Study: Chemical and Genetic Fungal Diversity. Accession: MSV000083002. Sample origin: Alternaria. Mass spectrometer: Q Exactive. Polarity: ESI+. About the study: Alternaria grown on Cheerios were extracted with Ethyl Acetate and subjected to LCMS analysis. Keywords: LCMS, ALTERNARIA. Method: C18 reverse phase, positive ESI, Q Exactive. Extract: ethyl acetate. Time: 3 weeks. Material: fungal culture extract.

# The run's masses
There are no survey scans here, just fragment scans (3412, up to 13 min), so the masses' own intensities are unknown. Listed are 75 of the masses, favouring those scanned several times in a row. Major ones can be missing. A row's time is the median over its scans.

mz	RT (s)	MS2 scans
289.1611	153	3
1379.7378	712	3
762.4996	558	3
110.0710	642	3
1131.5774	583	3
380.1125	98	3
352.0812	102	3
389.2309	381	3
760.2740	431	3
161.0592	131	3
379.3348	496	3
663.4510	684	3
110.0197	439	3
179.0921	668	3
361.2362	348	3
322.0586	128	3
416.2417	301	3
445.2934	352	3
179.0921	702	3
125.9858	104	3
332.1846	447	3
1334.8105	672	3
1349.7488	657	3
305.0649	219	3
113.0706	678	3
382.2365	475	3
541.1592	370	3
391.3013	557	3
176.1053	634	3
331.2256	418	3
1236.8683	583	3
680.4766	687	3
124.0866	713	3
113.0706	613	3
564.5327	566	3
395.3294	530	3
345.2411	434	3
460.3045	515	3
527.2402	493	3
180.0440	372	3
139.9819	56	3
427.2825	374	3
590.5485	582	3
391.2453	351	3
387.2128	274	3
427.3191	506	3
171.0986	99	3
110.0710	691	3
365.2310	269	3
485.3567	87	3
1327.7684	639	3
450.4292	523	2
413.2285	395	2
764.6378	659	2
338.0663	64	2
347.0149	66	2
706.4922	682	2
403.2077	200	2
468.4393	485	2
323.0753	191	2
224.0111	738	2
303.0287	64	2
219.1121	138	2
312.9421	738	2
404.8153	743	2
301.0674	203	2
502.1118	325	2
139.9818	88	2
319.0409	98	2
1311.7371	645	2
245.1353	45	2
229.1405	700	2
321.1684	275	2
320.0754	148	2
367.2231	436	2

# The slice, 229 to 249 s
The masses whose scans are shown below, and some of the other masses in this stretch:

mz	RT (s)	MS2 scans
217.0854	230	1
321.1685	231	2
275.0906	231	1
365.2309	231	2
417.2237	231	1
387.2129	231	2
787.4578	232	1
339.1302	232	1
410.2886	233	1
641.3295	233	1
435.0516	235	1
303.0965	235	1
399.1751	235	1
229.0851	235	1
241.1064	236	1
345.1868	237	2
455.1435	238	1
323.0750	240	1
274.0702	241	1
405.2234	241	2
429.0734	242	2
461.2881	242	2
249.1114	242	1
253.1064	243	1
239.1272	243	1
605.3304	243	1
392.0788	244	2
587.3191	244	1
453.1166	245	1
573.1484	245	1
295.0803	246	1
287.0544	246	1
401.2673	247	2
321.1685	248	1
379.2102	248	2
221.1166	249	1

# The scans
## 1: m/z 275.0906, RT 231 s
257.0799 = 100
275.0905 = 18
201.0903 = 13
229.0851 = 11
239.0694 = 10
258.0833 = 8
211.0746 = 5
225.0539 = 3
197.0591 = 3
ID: Ion formula C15H15O5+; adduct and structure open. Class: Benzopyrans.
Fragment ions:
- 201.0903: C13H13O2+
- 211.0746: C14H11O2+
- 229.0851: C14H13O3+
- 239.0694: C15H11O3+
- 257.0799: C15H13O4+
- 275.0905: C15H15O5+ (precursor)

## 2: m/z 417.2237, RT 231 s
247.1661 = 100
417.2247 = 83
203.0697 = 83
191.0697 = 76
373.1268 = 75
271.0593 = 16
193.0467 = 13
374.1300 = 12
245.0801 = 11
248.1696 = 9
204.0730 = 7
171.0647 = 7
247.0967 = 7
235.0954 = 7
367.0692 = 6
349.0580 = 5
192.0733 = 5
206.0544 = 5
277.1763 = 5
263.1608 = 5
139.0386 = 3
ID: C22H34NaO6+; most likely C22H34O6 as [M+Na]+. No structure assigned. Class: Prenol lipids.
Fragment ions:
- 171.0647: C8H11O4+
- 191.0697: C11H11O3+
- 193.0467: C8H10NaO4+
- 203.0697: C12H11O3+
- 235.0954: C13H15O4+
- 247.0967: C14H15O4+
- 247.1661: C14H24NaO2+
- 263.1608: C14H24NaO3+
- 277.1763: C15H26NaO3+
- 417.2247: C22H34NaO6+ (precursor)
Candidates for C22H34O6 [M+Na]+, with the chance of each:
- Guignardone W, COC1CC(O)C2=C(CC3C(C(C)=CCC(O)C(C)(C)O)CCC3(C)O2)C1=O: 14%
- something else: 86%

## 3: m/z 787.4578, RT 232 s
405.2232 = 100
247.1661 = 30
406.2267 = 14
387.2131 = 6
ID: Best ion formula, uncertain: C42H68NaO12+.
Fragment ions:
- 247.1661: C14H24NaO2+
- 387.2131: C21H32NaO5+
- 405.2232: C21H34NaO6+

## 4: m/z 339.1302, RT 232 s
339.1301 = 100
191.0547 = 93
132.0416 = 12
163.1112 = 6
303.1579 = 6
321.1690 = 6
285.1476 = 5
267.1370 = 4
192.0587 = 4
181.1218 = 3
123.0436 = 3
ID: Best ion formula, uncertain: C17H20N2NaO4+. Another ion of the same compound would help confirm this.
Fragment ions:
- 132.0416: C6H7NNaO+
- 163.1112: C11H15O+
- 191.0547: C8H10NNaO3+•
- 339.1301: C17H20N2NaO4+ (precursor)

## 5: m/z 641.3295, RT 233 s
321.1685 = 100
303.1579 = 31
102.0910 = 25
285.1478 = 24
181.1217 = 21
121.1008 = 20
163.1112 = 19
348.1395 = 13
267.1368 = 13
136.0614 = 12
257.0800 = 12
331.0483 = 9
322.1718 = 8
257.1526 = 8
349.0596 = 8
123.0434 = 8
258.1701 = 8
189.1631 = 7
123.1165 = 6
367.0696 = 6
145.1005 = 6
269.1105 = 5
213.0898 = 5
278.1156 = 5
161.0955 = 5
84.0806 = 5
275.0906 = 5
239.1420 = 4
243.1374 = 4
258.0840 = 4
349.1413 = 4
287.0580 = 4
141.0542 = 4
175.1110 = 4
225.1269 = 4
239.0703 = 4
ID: Best ion formula, uncertain: C36H49O10+.
Fragment ions:
- 121.1008: C9H13+
- 123.0434: C7H7O2+
- 123.1165: C9H15+
- 145.1005: C11H13+
- 161.0955: C11H13O+
- 163.1112: C11H15O+
- 181.1217: C11H17O2+
- 189.1631: C14H21+
- 213.0898: C14H13O2+
- 239.1420: C17H19O+
- 243.1374: C16H19O2+
- 257.0800: C15H13O4+
- 257.1526: C17H21O2+
- 267.1368: C18H19O2+
- 275.0906: C15H15O5+
- 285.1478: C18H21O3+
- 303.1579: C18H23O4+
- 321.1685: C18H25O5+
- 348.1395: C15H24O9+•

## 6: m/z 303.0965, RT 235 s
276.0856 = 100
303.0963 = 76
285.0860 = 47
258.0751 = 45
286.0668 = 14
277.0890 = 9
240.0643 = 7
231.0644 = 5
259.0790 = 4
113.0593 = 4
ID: Best ion formula, uncertain: C15H15N2O5+.
Fragment ions:
- 231.0644: C13H11O4+
- 240.0643: C14H10NO3+
- 258.0751: C14H12NO4+
- 276.0856: C14H14NO5+
- 285.0860: C15H13N2O4+
- 303.0963: C15H15N2O5+ (precursor)

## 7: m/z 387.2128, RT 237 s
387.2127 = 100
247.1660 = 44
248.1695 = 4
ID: C21H32NaO5+; most likely C21H32O5 as [M+Na]+. No structure assigned.
Fragment ions:
- 247.1660: C14H24NaO2+
- 387.2127: C21H32NaO5+ (precursor)
Candidates for C21H32O5 [M+Na]+, with the chance of each:
- Talarolutin B, CC1CC(=O)C2=C(O1)OC1(C)CCC3C(C)(C)C(O)CC(O)C3(C)C1C2: 22%
- Tricycloalternarene 6a, CC(CCC(O)C(C)(C)O)C1=CCC2(C)OC3=C(CC12)C(=O)CCC3O: 11%
- Tricycloalternarene E, CC(CO)CCCC(C)C1=CCC2(C)OC3=C(CC12O)C(=O)C(O)CC3: 11%
- Tricycloalternarene 6b, CC(CCC(O)C(C)(C)O)C1=CCC2(C)OC3=C(CC12)C(=O)C(O)CC3: 8%
- something else: 48%

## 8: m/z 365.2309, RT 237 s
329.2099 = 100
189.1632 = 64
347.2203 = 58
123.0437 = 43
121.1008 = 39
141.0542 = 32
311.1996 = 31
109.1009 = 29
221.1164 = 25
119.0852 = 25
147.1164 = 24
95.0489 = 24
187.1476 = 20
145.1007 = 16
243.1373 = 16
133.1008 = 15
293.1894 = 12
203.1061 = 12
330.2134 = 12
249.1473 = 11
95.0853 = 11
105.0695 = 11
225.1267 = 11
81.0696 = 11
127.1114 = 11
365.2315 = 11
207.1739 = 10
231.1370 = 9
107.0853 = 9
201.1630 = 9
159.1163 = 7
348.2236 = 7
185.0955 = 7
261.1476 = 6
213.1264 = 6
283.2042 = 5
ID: Comes out with scan 7, and the two masses fit one molecule, C21H32O5, as [M+Na]+ there and [M+H]+ here. The ion is then C21H33O5+.
Fragment ions:
- 81.0696: C6H9+
- 95.0489: C6H7O+
- 95.0853: C7H11+
- 105.0695: C8H9+
- 107.0853: C8H11+
- 109.1009: C8H13+
- 119.0852: C9H11+
- 121.1008: C9H13+
- 123.0437: C7H7O2+
- 127.1114: C8H15O+
- 133.1008: C10H13+
- 141.0542: C7H9O3+
- 145.1007: C11H13+
- 147.1164: C11H15+
- 159.1163: C12H15+
- 185.0955: C13H13O+
- 187.1476: C14H19+
- 189.1632: C14H21+
- 201.1630: C15H21+
- 203.1061: C13H15O2+
- 207.1739: C14H23O+
- 221.1164: C13H17O3+
- 231.1370: C15H19O2+
- 249.1473: C15H21O3+
- 261.1476: C16H21O3+
- 283.2042: C20H27O+
- 293.1894: C21H25O+
- 311.1996: C21H27O2+
- 329.2099: C21H29O3+
- 347.2203: C21H31O4+
- 365.2315: C21H33O5+ (precursor)

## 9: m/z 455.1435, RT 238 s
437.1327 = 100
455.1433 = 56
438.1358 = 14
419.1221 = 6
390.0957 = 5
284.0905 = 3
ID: Ion C23H23N2O8+; neutral C23H22N2O8, RDBE 14; structure open.
Fragment ions:
- 390.0957: C22H16NO6+
- 419.1221: C23H19N2O6+
- 437.1327: C23H21N2O7+
- 455.1433: C23H23N2O8+ (precursor)

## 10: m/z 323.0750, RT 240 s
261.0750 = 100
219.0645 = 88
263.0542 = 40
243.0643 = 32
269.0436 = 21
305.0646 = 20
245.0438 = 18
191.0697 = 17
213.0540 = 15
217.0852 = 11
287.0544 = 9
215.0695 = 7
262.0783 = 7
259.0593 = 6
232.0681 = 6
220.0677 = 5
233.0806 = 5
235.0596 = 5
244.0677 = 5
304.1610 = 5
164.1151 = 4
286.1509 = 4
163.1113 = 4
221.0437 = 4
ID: C15H15O8+; most likely C15H14O8 as [M+H]+. No structure assigned.
Fragment ions:
- 191.0697: C11H11O3+
- 213.0540: C13H9O3+
- 215.0695: C13H11O3+
- 217.0852: C13H13O3+
- 219.0645: C12H11O4+
- 233.0806: C13H13O4+
- 235.0596: C12H11O5+
- 243.0643: C14H11O4+
- 245.0438: C13H9O5+
- 259.0593: C14H11O5+
- 261.0750: C14H13O5+
- 263.0542: C13H11O6+
- 269.0436: C15H9O5+
- 287.0544: C15H11O6+
- 305.0646: C15H13O7+
Candidates for C15H14O8 [M+H]+, with the chance of each:
- COc1cc(O)c(C(=O)O)c(C2=CC(=O)OC2(C)CC(=O)O)c1: 32%
- COc1cc(O)c2c(c1)C1(CC(=O)O)OC(=O)CC1(C)OC2=O: 8%
- COc1cc(O)c2c(c1)C(=CC(=O)O)C(C)(CC(=O)O)OC2=O: 6%
- something else: 54%

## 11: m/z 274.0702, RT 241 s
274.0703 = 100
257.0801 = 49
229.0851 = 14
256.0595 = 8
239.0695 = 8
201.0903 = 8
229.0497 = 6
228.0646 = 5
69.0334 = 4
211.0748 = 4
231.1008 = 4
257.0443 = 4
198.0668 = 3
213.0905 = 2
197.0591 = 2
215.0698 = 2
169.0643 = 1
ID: Best ion formula, uncertain: C14H12NO5+.

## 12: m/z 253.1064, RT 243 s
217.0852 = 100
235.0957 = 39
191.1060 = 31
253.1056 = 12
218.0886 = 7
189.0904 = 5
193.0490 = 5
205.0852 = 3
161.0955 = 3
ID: C13H17O5+; most likely C13H16O5 as [M+H]+. No structure assigned.
Fragment ions:
- 189.0904: C12H13O2+
- 191.1060: C12H15O2+
- 193.0490: C10H9O4+
- 217.0852: C13H13O3+
- 235.0957: C13H15O4+
- 253.1056: C13H17O5+ (precursor)

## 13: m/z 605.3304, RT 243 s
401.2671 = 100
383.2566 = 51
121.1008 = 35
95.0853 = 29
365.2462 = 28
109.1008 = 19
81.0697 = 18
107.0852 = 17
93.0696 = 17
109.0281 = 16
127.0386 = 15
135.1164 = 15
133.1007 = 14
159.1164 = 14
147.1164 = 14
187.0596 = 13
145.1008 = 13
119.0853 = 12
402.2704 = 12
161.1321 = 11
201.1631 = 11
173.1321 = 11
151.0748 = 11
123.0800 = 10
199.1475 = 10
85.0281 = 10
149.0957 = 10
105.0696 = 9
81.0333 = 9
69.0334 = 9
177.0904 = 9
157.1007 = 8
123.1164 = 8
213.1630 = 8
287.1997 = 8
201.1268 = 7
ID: C33H49O10+; most likely C33H48O10 as [M+H]+. No structure assigned.
Fragment ions:
- 69.0334: C4H5O+
- 81.0333: C5H5O+
- 81.0697: C6H9+
- 85.0281: C4H5O2+
- 93.0696: C7H9+
- 95.0853: C7H11+
- 105.0696: C8H9+
- 107.0852: C8H11+
- 109.0281: C6H5O2+
- 109.1008: C8H13+
- 119.0853: C9H11+
- 121.1008: C9H13+
- 123.0800: C8H11O+
- 123.1164: C9H15+
- 127.0386: C6H7O3+
- 133.1007: C10H13+
- 135.1164: C10H15+
- 145.1008: C11H13+
- 147.1164: C11H15+
- 149.0957: C10H13O+
- 151.0748: C9H11O2+
- 157.1007: C12H13+
- 159.1164: C12H15+
- 161.1321: C12H17+
- 173.1321: C13H17+
- 177.0904: C11H13O2+
- 187.0596: C8H11O5+
- 199.1475: C15H19+
- 201.1268: C14H17O+
- 201.1631: C15H21+
- 213.1630: C16H21+
- 287.1997: C19H27O2+
- 365.2462: C25H33O2+
- 383.2566: C25H35O3+
- 401.2671: C25H37O4+

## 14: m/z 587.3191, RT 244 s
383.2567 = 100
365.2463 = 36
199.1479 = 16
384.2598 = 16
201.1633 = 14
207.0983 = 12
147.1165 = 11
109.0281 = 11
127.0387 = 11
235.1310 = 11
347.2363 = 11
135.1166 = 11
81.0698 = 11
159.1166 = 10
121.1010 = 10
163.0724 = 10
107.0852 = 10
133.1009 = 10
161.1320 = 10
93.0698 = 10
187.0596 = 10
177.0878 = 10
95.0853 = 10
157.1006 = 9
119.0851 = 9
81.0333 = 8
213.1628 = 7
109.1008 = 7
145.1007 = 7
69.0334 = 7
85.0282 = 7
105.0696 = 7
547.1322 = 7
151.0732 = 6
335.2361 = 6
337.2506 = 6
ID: Comes out with scan 13, and the two masses fit one molecule, C33H48O10, as [M+H]+ there and [M+H-H2O]+ here. So this ion is probably C33H47O9+.
Fragment ions:
- 69.0334: C4H5O+
- 81.0333: C5H5O+
- 81.0698: C6H9+
- 85.0282: C4H5O2+
- 93.0698: C7H9+
- 95.0853: C7H11+
- 105.0696: C8H9+
- 107.0852: C8H11+
- 109.0281: C6H5O2+
- 109.1008: C8H13+
- 119.0851: C9H11+
- 121.1010: C9H13+
- 127.0387: C6H7O3+
- 133.1009: C10H13+
- 135.1166: C10H15+
- 145.1007: C11H13+
- 147.1165: C11H15+
- 157.1006: C12H13+
- 159.1166: C12H15+
- 161.1320: C12H17+
- 187.0596: C8H11O5+
- 199.1479: C15H19+
- 201.1633: C15H21+
- 213.1628: C16H21+
- 335.2361: C24H31O+
- 337.2506: C24H33O+
- 347.2363: C25H31O+
- 365.2463: C25H33O2+
- 383.2567: C25H35O3+

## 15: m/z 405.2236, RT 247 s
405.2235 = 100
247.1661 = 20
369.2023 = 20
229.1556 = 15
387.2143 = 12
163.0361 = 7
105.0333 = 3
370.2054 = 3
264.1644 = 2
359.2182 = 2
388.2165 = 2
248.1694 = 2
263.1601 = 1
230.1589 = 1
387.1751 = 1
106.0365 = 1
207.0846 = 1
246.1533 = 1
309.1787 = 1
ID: C21H34NaO6+; most likely C21H34O6 as [M+Na]+. No structure assigned.
Fragment ions:
- 105.0333: C7H5O+
- 163.0361: C7H8NaO3+
- 229.1556: C14H22NaO+
- 247.1661: C14H24NaO2+
- 263.1601: C14H24NaO3+
- 359.2182: C20H32NaO4+
- 387.2143: C21H32NaO5+
- 405.2235: C21H34NaO6+ (precursor)

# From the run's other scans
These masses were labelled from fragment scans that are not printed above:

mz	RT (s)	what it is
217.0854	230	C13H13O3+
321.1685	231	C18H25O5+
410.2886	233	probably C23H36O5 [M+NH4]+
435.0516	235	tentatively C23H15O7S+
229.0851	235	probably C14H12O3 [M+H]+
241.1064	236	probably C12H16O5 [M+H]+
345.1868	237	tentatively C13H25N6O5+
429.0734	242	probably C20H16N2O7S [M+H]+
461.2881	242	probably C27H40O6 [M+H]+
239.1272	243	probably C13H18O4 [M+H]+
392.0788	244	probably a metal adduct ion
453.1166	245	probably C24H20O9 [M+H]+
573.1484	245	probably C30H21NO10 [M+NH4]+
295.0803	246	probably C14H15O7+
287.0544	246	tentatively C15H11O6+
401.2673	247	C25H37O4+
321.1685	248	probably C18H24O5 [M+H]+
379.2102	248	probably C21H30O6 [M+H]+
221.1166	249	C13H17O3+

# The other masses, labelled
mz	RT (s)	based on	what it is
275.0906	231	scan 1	C15H15O5+
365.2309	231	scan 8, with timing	probably [M+H]+ of the molecule that gives 387.2129 (C21H32O5)
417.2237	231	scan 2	probably C22H34O6 [M+Na]+
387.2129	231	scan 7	probably C21H32O5 [M+Na]+
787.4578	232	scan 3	tentatively C42H68NaO12+
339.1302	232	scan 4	tentatively C17H20N2NaO4+
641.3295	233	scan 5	tentatively C36H49O10+
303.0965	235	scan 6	tentatively C15H15N2O5+
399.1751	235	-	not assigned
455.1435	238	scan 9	C23H23N2O8+
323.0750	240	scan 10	probably C15H14O8 [M+H]+
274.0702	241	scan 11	tentatively C14H12NO5+
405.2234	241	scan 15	probably C21H34O6 [M+Na]+
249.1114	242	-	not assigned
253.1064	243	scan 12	probably C13H16O5 [M+H]+
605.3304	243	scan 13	probably C33H48O10 [M+H]+
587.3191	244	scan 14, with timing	probably [M+H-H2O]+ of the molecule that gives 605.3304 (C33H48O10)

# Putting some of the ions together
- At 231 s, 2 masses probably come from one molecule, C21H32O5: 387.2129 [M+Na]+ and 365.2309 [M+H]+.
- At 243 s, 2 masses probably come from one molecule, C33H48O10: 605.3304 [M+H]+ and 587.3191 [M+H-H2O]+.